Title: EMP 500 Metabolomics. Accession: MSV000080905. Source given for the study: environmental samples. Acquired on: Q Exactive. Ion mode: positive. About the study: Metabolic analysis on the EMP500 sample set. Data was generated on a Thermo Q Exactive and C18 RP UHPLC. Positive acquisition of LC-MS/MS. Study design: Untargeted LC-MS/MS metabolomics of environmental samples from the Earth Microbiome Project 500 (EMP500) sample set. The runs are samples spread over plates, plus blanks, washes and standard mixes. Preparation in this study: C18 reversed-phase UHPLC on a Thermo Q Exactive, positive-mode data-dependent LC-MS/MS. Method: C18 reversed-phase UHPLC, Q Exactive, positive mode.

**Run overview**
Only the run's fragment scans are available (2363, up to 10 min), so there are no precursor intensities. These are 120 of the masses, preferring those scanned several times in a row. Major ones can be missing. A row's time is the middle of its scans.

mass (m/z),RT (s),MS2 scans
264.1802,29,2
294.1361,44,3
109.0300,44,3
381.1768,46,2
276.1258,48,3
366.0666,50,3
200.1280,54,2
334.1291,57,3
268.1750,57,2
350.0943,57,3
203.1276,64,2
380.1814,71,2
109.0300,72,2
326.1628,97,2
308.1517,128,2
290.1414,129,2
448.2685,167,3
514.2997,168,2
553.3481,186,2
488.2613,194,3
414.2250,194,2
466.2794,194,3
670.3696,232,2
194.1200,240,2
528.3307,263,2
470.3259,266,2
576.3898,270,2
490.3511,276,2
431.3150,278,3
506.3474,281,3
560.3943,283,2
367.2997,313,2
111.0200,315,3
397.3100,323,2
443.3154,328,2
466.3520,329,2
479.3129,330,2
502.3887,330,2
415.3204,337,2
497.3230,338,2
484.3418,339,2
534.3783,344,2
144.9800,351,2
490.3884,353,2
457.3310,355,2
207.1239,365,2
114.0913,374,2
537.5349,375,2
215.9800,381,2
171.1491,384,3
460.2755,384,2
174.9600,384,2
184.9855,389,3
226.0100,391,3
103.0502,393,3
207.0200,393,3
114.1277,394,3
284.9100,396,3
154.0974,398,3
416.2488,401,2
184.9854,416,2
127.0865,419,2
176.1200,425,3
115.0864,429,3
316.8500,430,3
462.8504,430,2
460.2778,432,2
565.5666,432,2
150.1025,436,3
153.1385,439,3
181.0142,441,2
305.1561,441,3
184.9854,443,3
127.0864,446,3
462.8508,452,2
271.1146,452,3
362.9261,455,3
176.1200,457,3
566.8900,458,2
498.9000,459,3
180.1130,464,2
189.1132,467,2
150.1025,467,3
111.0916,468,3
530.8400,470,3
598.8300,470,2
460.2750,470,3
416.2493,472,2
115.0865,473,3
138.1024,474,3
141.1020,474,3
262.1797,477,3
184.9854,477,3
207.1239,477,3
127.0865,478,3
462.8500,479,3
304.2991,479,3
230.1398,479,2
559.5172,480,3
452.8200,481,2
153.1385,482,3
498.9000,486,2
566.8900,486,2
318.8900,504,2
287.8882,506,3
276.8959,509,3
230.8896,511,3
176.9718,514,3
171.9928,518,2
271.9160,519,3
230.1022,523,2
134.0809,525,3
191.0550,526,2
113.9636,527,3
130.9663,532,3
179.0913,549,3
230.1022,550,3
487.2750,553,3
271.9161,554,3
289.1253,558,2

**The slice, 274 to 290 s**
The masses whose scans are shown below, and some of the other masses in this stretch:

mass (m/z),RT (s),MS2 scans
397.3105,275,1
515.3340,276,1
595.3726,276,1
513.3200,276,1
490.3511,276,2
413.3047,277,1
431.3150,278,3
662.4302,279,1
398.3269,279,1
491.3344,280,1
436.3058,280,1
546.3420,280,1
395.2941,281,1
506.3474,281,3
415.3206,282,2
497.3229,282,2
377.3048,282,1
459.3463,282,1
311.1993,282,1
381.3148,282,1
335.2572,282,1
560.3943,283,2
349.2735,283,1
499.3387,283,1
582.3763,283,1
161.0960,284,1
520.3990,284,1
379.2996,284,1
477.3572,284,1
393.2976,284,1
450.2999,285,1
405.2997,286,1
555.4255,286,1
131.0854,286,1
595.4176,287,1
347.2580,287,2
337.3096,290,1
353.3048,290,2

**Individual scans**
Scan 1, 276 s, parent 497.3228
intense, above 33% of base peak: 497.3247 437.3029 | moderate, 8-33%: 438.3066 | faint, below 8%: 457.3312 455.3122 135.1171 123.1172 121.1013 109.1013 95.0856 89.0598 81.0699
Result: C29H46NaO5+; most likely C29H46O5 as [M+Na]+. No structure assigned. (p = 0.99).
Assigned peaks: 437.3029 C27H42NaO3+ loss of C2H4O2; 497.3247 C29H46NaO5+ precursor

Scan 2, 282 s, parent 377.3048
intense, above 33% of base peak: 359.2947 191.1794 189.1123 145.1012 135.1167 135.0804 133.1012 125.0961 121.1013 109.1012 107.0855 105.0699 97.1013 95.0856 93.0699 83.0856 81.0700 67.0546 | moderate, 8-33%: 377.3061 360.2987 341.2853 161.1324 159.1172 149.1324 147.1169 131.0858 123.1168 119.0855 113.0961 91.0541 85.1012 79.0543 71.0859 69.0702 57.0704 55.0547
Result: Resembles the [M+H-H2O]+ spectrum of FA 20:3 (m/z 289.2526); the precursor differs by +C4H8O2. Ion formula C24H41O3+. The scaffold is a hypothesis.
Assigned peaks: 55.0547 C4H7+; 57.0704 C4H9+; 67.0546 C5H7+; 69.0702 C5H9+; 71.0859 C5H11+; 79.0543 C6H7+; 81.0700 C6H9+; 83.0856 C6H11+; 91.0541 C7H7+; 93.0699 C7H9+; 95.0856 C7H11+; 97.1013 C7H13+; 105.0699 C8H9+; 107.0855 C8H11+; 109.1012 C8H13+; 119.0855 C9H11+; 121.1013 C9H13+; 123.1168 C9H15+; 131.0858 C10H11+; 133.1012 C10H13+; 135.1167 C10H15+; 145.1012 C11H13+; 147.1169 C11H15+; 149.1324 C11H17+; 159.1172 C12H15+; 161.1324 C12H17+; 191.1794 C14H23+; 359.2947 C24H39O2+ loss of H2O; 377.3061 C24H41O3+ precursor

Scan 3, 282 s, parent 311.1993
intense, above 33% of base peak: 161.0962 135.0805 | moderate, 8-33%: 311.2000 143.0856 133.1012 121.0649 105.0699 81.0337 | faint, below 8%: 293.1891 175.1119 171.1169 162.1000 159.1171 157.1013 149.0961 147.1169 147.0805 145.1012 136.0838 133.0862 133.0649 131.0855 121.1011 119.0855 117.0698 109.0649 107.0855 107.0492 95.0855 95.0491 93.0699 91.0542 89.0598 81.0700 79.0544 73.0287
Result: Composition C21H27O2+; not identified further. (p = 1.00).
Assigned peaks: 73.0287 C3H5O2+; 81.0337 C5H5O+; 81.0700 C6H9+; 91.0542 C7H7+; 93.0699 C7H9+; 95.0491 C6H7O+; 95.0855 C7H11+; 105.0699 C8H9+; 107.0855 C8H11+; 119.0855 C9H11+; 121.0649 C8H9O+; 131.0855 C10H11+; 133.1012 C10H13+; 135.0805 C9H11O+; 143.0856 C11H11+; 145.1012 C11H13+; 147.0805 C10H11O+; 149.0961 C10H13O+; 157.1013 C12H13+; 161.0962 C11H13O+; 175.1119 C12H15O+; 311.2000 C21H27O2+ precursor

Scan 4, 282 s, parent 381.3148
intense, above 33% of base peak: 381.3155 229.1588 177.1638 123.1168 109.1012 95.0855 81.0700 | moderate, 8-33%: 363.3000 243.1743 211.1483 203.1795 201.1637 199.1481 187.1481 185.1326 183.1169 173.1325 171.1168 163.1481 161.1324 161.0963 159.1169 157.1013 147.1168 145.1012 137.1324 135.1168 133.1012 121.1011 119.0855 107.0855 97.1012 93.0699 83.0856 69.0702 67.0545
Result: Composition C27H41O+; not identified further. (p = 0.96).
Assigned peaks: 67.0545 C5H7+; 69.0702 C5H9+; 81.0700 C6H9+; 83.0856 C6H11+; 93.0699 C7H9+; 95.0855 C7H11+; 97.1012 C7H13+; 107.0855 C8H11+; 109.1012 C8H13+; 119.0855 C9H11+; 121.1011 C9H13+; 123.1168 C9H15+; 133.1012 C10H13+; 135.1168 C10H15+; 137.1324 C10H17+; 145.1012 C11H13+; 147.1168 C11H15+; 157.1013 C12H13+; 159.1169 C12H15+; 161.0963 C11H13O+; 161.1324 C12H17+; 163.1481 C12H19+; 171.1168 C13H15+; 173.1325 C13H17+; 177.1638 C13H21+; 183.1169 C14H15+; 185.1326 C14H17+; 187.1481 C14H19+; 199.1481 C15H19+; 201.1637 C15H21+; 203.1795 C15H23+; 211.1483 C16H19+; 229.1588 C16H21O+; 243.1743 C17H23O+; 381.3155 C27H41O+ precursor

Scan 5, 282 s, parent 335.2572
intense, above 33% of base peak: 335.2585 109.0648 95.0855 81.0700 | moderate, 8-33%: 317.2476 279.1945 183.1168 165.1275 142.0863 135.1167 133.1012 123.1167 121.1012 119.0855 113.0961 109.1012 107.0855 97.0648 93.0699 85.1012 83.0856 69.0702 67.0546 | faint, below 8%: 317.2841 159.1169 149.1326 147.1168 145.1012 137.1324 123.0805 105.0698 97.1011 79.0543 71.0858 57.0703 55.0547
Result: Composition C21H35O3+; not identified further. (p = 1.00).
Assigned peaks: 55.0547 C4H7+; 57.0703 C4H9+; 67.0546 C5H7+; 69.0702 C5H9+; 71.0858 C5H11+; 79.0543 C6H7+; 81.0700 C6H9+; 83.0856 C6H11+; 85.1012 C6H13+; 93.0699 C7H9+; 95.0855 C7H11+; 97.0648 C6H9O+; 97.1011 C7H13+; 105.0698 C8H9+; 107.0855 C8H11+; 109.0648 C7H9O+; 109.1012 C8H13+; 113.0961 C7H13O+; 119.0855 C9H11+; 121.1012 C9H13+; 123.0805 C8H11O+; 123.1167 C9H15+; 133.1012 C10H13+; 135.1167 C10H15+; 137.1324 C10H17+; 145.1012 C11H13+; 147.1168 C11H15+; 149.1326 C11H17+; 159.1169 C12H15+; 165.1275 C11H17O+; 183.1168 C14H15+; 279.1945 C17H27O3+ loss of C4H8; 317.2476 C21H33O2+ loss of H2O; 335.2585 C21H35O3+ precursor

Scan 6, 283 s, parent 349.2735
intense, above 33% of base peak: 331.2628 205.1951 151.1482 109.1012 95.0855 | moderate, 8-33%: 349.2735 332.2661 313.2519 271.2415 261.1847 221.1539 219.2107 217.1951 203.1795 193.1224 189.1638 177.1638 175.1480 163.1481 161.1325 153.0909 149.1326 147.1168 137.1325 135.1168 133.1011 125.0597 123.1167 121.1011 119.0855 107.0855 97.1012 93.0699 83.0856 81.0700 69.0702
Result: C22H37O3+; most likely C22H36O3 as [M+H]+. No structure assigned. (p = 0.84).
Assigned peaks: 69.0702 C5H9+; 81.0700 C6H9+; 83.0856 C6H11+; 93.0699 C7H9+; 95.0855 C7H11+; 97.1012 C7H13+; 107.0855 C8H11+; 109.1012 C8H13+; 119.0855 C9H11+; 121.1011 C9H13+; 123.1167 C9H15+; 125.0597 C7H9O2+; 133.1011 C10H13+; 135.1168 C10H15+; 137.1325 C10H17+; 147.1168 C11H15+; 149.1326 C11H17+; 151.1482 C11H19+; 153.0909 C9H13O2+; 161.1325 C12H17+; 163.1481 C12H19+; 175.1480 C13H19+; 177.1638 C13H21+; 189.1638 C14H21+; 193.1224 C12H17O2+; 203.1795 C15H23+; 205.1951 C15H25+; 217.1951 C16H25+; 219.2107 C16H27+; 221.1539 C14H21O2+; 261.1847 C17H25O2+ loss of C5H12O; 271.2415 C20H31+ loss of C2H6O3; 313.2519 C22H33O+ loss of 2 H2O; 331.2628 C22H35O2+ loss of H2O; 349.2735 C22H37O3+ precursor

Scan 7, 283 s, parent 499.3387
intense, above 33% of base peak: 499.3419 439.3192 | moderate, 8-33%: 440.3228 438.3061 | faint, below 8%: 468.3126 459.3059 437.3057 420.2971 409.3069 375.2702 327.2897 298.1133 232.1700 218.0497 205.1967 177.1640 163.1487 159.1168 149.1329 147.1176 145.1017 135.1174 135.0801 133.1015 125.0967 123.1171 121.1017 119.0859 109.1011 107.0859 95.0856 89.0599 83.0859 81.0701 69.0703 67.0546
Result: C29H48NaO5+; most likely C29H48O5 as [M+Na]+. No structure assigned. (p = 0.91).
Assigned peaks: 81.0701 C6H9+; 95.0856 C7H11+; 109.1011 C8H13+; 177.1640 C13H21+; 409.3069 C26H42NaO2+ loss of C3H6O3; 439.3192 C27H44NaO3+ loss of C2H4O2; 499.3419 C29H48NaO5+ precursor

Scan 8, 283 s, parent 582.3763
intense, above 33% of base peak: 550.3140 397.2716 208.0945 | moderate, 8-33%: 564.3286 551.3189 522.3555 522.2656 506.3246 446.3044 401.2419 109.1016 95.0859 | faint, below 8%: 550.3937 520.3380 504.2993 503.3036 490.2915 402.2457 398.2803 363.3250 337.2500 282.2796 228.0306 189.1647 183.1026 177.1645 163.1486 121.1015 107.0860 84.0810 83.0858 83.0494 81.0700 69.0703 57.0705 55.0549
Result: C33H53NNaO6+; most likely C33H53NO6 as [M+Na]+. No structure assigned. This ion alone may not settle the call. (p = 0.70).
Assigned peaks: 55.0549 C4H7+; 69.0703 C5H9+; 81.0700 C6H9+; 83.0858 C6H11+; 95.0859 C7H11+; 109.1016 C8H13+; 121.1015 C9H13+; 208.0945 C9H15NNaO3+; 282.2796 C18H36NO+; 337.2500 C22H34NaO+; 397.2716 C24H38NaO3+; 520.3380 C31H47NNaO4+ loss of C2H6O2; 522.3555 C31H49NNaO4+ loss of C2H4O2

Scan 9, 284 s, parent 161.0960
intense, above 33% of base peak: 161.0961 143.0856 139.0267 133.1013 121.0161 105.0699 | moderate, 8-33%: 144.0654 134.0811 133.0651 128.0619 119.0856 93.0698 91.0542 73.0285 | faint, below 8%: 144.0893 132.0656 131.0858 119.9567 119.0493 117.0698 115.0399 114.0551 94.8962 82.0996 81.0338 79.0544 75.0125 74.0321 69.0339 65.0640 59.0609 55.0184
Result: Composition C11H13O+; not identified further. (p = 1.00).
Assigned peaks: 55.0184 C3H3O+; 69.0339 C4H5O+ loss of C7H8; 81.0338 C5H5O+ loss of C6H8; 91.0542 C7H7+ loss of C4H6O; 93.0698 C7H9+ loss of C4H4O; 105.0699 C8H9+ loss of C3H4O; 117.0698 C9H9+ loss of C2H4O; 119.0493 C8H7O+ loss of C3H6; 119.0856 C9H11+ loss of C2H2O; 128.0619 C10H8+•; 131.0858 C10H11+ loss of CH2O; 133.0651 C9H9O+ loss of C2H4; 133.1013 C10H13+ loss of CO; 143.0856 C11H11+ loss of H2O; 161.0961 C11H13O+ precursor

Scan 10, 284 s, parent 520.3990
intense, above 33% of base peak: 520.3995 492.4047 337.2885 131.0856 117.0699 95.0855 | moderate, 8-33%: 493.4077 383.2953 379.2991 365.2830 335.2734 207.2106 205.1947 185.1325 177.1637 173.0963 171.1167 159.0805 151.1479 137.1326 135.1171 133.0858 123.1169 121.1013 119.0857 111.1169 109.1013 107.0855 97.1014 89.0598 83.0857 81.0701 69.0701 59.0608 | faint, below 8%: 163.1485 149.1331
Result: Composition C31H54NO5+; not identified further. (p = 0.93).
Assigned peaks: 69.0701 C5H9+; 81.0701 C6H9+; 83.0857 C6H11+; 95.0855 C7H11+; 97.1014 C7H13+; 107.0855 C8H11+; 109.1013 C8H13+; 111.1169 C8H15+; 117.0699 C9H9+; 119.0857 C9H11+; 121.1013 C9H13+; 123.1169 C9H15+; 131.0856 C10H11+; 135.1171 C10H15+; 137.1326 C10H17+; 149.1331 C11H17+; 151.1479 C11H19+; 159.0805 C11H11O+; 163.1485 C12H19+; 171.1167 C13H15+; 173.0963 C12H13O+; 177.1637 C13H21+; 185.1325 C14H17+; 205.1947 C15H25+; 207.2106 C15H27+; 492.4047 C30H54NO4+ loss of CO; 520.3995 C31H54NO5+ precursor

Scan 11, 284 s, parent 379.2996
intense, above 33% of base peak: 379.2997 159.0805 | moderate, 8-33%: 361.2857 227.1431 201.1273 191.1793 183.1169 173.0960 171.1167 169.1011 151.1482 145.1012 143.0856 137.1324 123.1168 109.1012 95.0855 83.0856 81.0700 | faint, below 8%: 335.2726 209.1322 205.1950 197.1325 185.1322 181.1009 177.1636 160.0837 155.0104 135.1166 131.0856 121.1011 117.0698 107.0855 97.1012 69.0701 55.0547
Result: Best ion formula, uncertain: C27H39O+. (p = 0.79).
Assigned peaks: 55.0547 C4H7+; 69.0701 C5H9+; 81.0700 C6H9+; 83.0856 C6H11+; 95.0855 C7H11+; 97.1012 C7H13+; 107.0855 C8H11+; 109.1012 C8H13+; 117.0698 C9H9+; 121.1011 C9H13+; 123.1168 C9H15+; 131.0856 C10H11+; 135.1166 C10H15+; 137.1324 C10H17+; 143.0856 C11H11+; 145.1012 C11H13+; 151.1482 C11H19+; 159.0805 C11H11O+; 169.1011 C13H13+; 171.1167 C13H15+; 173.0960 C12H13O+; 177.1636 C13H21+; 181.1009 C14H13+; 183.1169 C14H15+; 185.1322 C14H17+; 191.1793 C14H23+; 197.1325 C15H17+; 201.1273 C14H17O+; 205.1950 C15H25+; 209.1322 C16H17+; 227.1431 C16H19O+; 335.2726 C25H35+ loss of C2H4O; 379.2997 C27H39O+ precursor

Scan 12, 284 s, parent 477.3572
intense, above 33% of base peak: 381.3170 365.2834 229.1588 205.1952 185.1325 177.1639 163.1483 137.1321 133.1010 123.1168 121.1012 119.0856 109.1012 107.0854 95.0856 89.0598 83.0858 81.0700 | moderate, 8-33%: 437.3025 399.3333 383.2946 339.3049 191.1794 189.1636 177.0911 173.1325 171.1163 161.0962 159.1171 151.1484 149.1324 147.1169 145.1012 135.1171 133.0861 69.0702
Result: Elutes with scan 7, and together they fit one molecule, C29H48O5, as [M+Na]+ there and [M+H]+ here. The ion is then C29H49O5+.
Assigned peaks: 69.0702 C5H9+; 81.0700 C6H9+; 83.0858 C6H11+; 95.0856 C7H11+; 107.0854 C8H11+; 109.1012 C8H13+; 119.0856 C9H11+; 121.1012 C9H13+; 123.1168 C9H15+; 133.1010 C10H13+; 135.1171 C10H15+; 137.1321 C10H17+; 145.1012 C11H13+; 147.1169 C11H15+; 149.1324 C11H17+; 151.1484 C11H19+; 159.1171 C12H15+; 161.0962 C11H13O+; 163.1483 C12H19+; 171.1163 C13H15+; 173.1325 C13H17+; 177.0911 C11H13O2+; 177.1639 C13H21+; 185.1325 C14H17+; 189.1636 C14H21+; 191.1794 C14H23+; 205.1952 C15H25+; 229.1588 C16H21O+; 339.3049 C25H39+; 365.2834 C26H37O+; 381.3170 C27H41O+; 383.2946 C26H39O2+

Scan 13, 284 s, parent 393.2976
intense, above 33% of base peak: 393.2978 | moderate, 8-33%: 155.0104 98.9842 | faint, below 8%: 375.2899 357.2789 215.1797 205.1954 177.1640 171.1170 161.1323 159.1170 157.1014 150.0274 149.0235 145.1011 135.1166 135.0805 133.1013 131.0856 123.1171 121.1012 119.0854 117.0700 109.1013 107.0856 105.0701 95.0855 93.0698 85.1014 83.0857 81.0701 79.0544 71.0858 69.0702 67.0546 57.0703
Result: Composition C24H41O4+; not identified further. This scan alone may not settle the call. (p = 0.93).
Assigned peaks: 57.0703 C4H9+; 67.0546 C5H7+; 69.0702 C5H9+; 71.0858 C5H11+; 79.0544 C6H7+; 81.0701 C6H9+; 83.0857 C6H11+; 85.1014 C6H13+; 93.0698 C7H9+; 95.0855 C7H11+; 105.0701 C8H9+; 107.0856 C8H11+; 109.1013 C8H13+; 117.0700 C9H9+; 119.0854 C9H11+; 121.1012 C9H13+; 123.1171 C9H15+; 131.0856 C10H11+; 133.1013 C10H13+; 135.0805 C9H11O+; 135.1166 C10H15+; 145.1011 C11H13+; 149.0235 C8H5O3+; 157.1014 C12H13+; 159.1170 C12H15+; 161.1323 C12H17+; 171.1170 C13H15+; 177.1640 C13H21+; 205.1954 C15H25+; 215.1797 C16H23+; 357.2789 C24H37O2+ loss of 2 H2O; 375.2899 C24H39O3+ loss of H2O; 393.2978 C24H41O4+ precursor

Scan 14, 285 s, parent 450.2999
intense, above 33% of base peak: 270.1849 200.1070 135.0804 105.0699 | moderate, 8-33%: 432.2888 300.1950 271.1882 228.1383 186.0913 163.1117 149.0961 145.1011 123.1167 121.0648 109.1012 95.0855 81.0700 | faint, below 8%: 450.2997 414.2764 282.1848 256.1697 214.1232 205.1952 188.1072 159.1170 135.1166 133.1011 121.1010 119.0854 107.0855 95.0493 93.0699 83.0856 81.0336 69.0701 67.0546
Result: Level 4: C29H40NO3+.
Assigned peaks: 67.0546 C5H7+; 81.0336 C5H5O+; 81.0700 C6H9+; 83.0856 C6H11+; 93.0699 C7H9+; 95.0855 C7H11+; 105.0699 C8H9+; 107.0855 C8H11+; 109.1012 C8H13+; 119.0854 C9H11+; 121.0648 C8H9O+; 121.1010 C9H13+; 123.1167 C9H15+; 133.1011 C10H13+; 135.0804 C9H11O+; 135.1166 C10H15+; 145.1011 C11H13+; 149.0961 C10H13O+; 163.1117 C11H15O+; 186.0913 C12H12NO+; 200.1070 C13H14NO+; 205.1952 C15H25+; 214.1232 C14H16NO+; 228.1383 C15H18NO+; 256.1697 C17H22NO+; 270.1849 C18H24NO+; 282.1848 C19H24NO+; 300.1950 C19H26NO2+; 432.2888 C29H38NO2+ loss of H2O; 450.2997 C29H40NO3+ precursor

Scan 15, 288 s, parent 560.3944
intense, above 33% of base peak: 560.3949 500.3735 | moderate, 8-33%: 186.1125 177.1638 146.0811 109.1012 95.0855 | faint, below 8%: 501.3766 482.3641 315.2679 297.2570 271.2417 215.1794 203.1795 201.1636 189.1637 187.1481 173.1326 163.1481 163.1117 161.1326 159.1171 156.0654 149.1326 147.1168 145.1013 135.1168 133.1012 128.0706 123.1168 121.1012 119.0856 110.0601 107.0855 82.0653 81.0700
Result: Comes out with scan 8, and the two masses fit one molecule, C33H53NO6, as [M+Na]+ there and [M+H]+ here. That would make the ion C33H54NO6+.
Assigned peaks: 81.0700 C6H9+; 82.0653 C5H8N+; 95.0855 C7H11+; 107.0855 C8H11+; 109.1012 C8H13+; 110.0601 C6H8NO+; 119.0856 C9H11+; 121.1012 C9H13+; 123.1168 C9H15+; 128.0706 C6H10NO2+; 133.1012 C10H13+; 135.1168 C10H15+; 145.1013 C11H13+; 146.0811 C6H12NO3+; 147.1168 C11H15+; 149.1326 C11H17+; 156.0654 C7H10NO3+; 159.1171 C12H15+; 161.1326 C12H17+; 163.1117 C11H15O+; 163.1481 C12H19+; 173.1326 C13H17+; 177.1638 C13H21+; 186.1125 C9H16NO3+; 187.1481 C14H19+; 189.1637 C14H21+; 201.1636 C15H21+; 203.1795 C15H23+; 215.1794 C16H23+; 271.2417 C20H31+; 297.2570 C22H33+; 315.2679 C22H35O+; 482.3641 C31H48NO3+ loss of C2H6O3; 500.3735 C31H50NO4+ loss of C2H4O2; 560.3949 C33H54NO6+ precursor

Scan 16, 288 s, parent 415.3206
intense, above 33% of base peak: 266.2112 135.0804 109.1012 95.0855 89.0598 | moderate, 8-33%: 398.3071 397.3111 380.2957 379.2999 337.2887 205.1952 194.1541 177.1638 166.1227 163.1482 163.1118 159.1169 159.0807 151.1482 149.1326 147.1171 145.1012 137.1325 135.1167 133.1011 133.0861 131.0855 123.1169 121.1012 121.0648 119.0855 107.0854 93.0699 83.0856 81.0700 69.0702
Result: C27H43O3+; most likely C27H42O3 as [M+H]+. No structure assigned. (p = 0.87).
Chance of each structure for C27H42O3 [M+H]+: 0.06 CCC1(C)CCCC2(C)C1CCC1(C)C2CC(=O)C2(C)C3COC(C)(O)C3=CCC12; 0.04 CCC1(C)CCCC2(C)C1CCC1(C)C3CC(O)C4=C(C(=O)OC4C)C3(C)CCC21; 0.04 CCC1(C)CCCC2(C)C1CCC1(C)C2CC(O)C2(C)C3=C(CCC12)C(=O)CC3O; 0.86 not listed
Assigned peaks: 69.0702 C5H9+; 81.0700 C6H9+; 83.0856 C6H11+; 93.0699 C7H9+; 95.0855 C7H11+; 107.0854 C8H11+; 109.1012 C8H13+; 119.0855 C9H11+; 121.0648 C8H9O+; 121.1012 C9H13+; 123.1169 C9H15+; 131.0855 C10H11+; 133.1011 C10H13+; 135.0804 C9H11O+; 135.1167 C10H15+; 137.1325 C10H17+; 145.1012 C11H13+; 147.1171 C11H15+; 149.1326 C11H17+; 151.1482 C11H19+; 159.0807 C11H11O+; 159.1169 C12H15+; 163.1118 C11H15O+; 163.1482 C12H19+; 177.1638 C13H21+; 205.1952 C15H25+; 337.2887 C25H37+ loss of C2H6O3; 379.2999 C27H39O+ loss of 2 H2O; 397.3111 C27H41O2+ loss of H2O

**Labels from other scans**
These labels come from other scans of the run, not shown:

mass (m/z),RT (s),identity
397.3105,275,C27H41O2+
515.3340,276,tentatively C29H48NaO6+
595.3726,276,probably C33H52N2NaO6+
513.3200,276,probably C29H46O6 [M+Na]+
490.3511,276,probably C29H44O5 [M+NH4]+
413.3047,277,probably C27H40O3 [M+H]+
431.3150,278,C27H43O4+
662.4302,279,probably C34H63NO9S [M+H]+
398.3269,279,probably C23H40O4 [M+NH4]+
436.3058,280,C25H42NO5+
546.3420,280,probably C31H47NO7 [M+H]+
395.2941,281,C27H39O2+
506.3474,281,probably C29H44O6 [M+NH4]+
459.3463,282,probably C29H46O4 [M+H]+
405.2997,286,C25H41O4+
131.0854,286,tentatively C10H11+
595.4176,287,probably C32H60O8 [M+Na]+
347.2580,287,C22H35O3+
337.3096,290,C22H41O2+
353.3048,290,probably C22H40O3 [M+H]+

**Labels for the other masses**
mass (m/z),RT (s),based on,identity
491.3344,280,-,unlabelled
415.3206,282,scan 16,probably C27H42O3 [M+H]+
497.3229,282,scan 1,probably C29H46O5 [M+Na]+
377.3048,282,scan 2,C24H41O3+
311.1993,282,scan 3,C21H27O2+
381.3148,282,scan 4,C27H41O+
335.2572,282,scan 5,C21H35O3+
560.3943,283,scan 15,probably C33H53NO6 [M+H]+
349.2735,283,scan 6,probably C22H36O3 [M+H]+
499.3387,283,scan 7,probably C29H48O5 [M+Na]+
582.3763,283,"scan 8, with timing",probably [M+Na]+ of the molecule that gives 560.3943 (C33H53NO6)
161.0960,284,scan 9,C11H13O+
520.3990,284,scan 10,C31H54NO5+
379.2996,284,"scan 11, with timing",probably [M+H-2H2O]+ of the molecule that gives 415.3206 (C27H42O3)
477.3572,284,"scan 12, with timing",probably [M+H]+ of the molecule that gives 499.3387 (C29H48O5)
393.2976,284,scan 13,probably C24H41O4+
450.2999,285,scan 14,C29H40NO3+
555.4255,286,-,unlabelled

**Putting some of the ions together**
- At 282 s, 2 masses probably come from one molecule, C27H42O3: 415.3206 [M+H]+ and 379.2996 [M+H-2H2O]+.
- At 283 s, 2 masses probably come from one molecule, C33H53NO6: 560.3943 [M+H]+ and 582.3763 [M+Na]+.
- At 283 s, 2 masses probably come from one molecule, C29H48O5: 499.3387 [M+Na]+ and 477.3572 [M+H]+.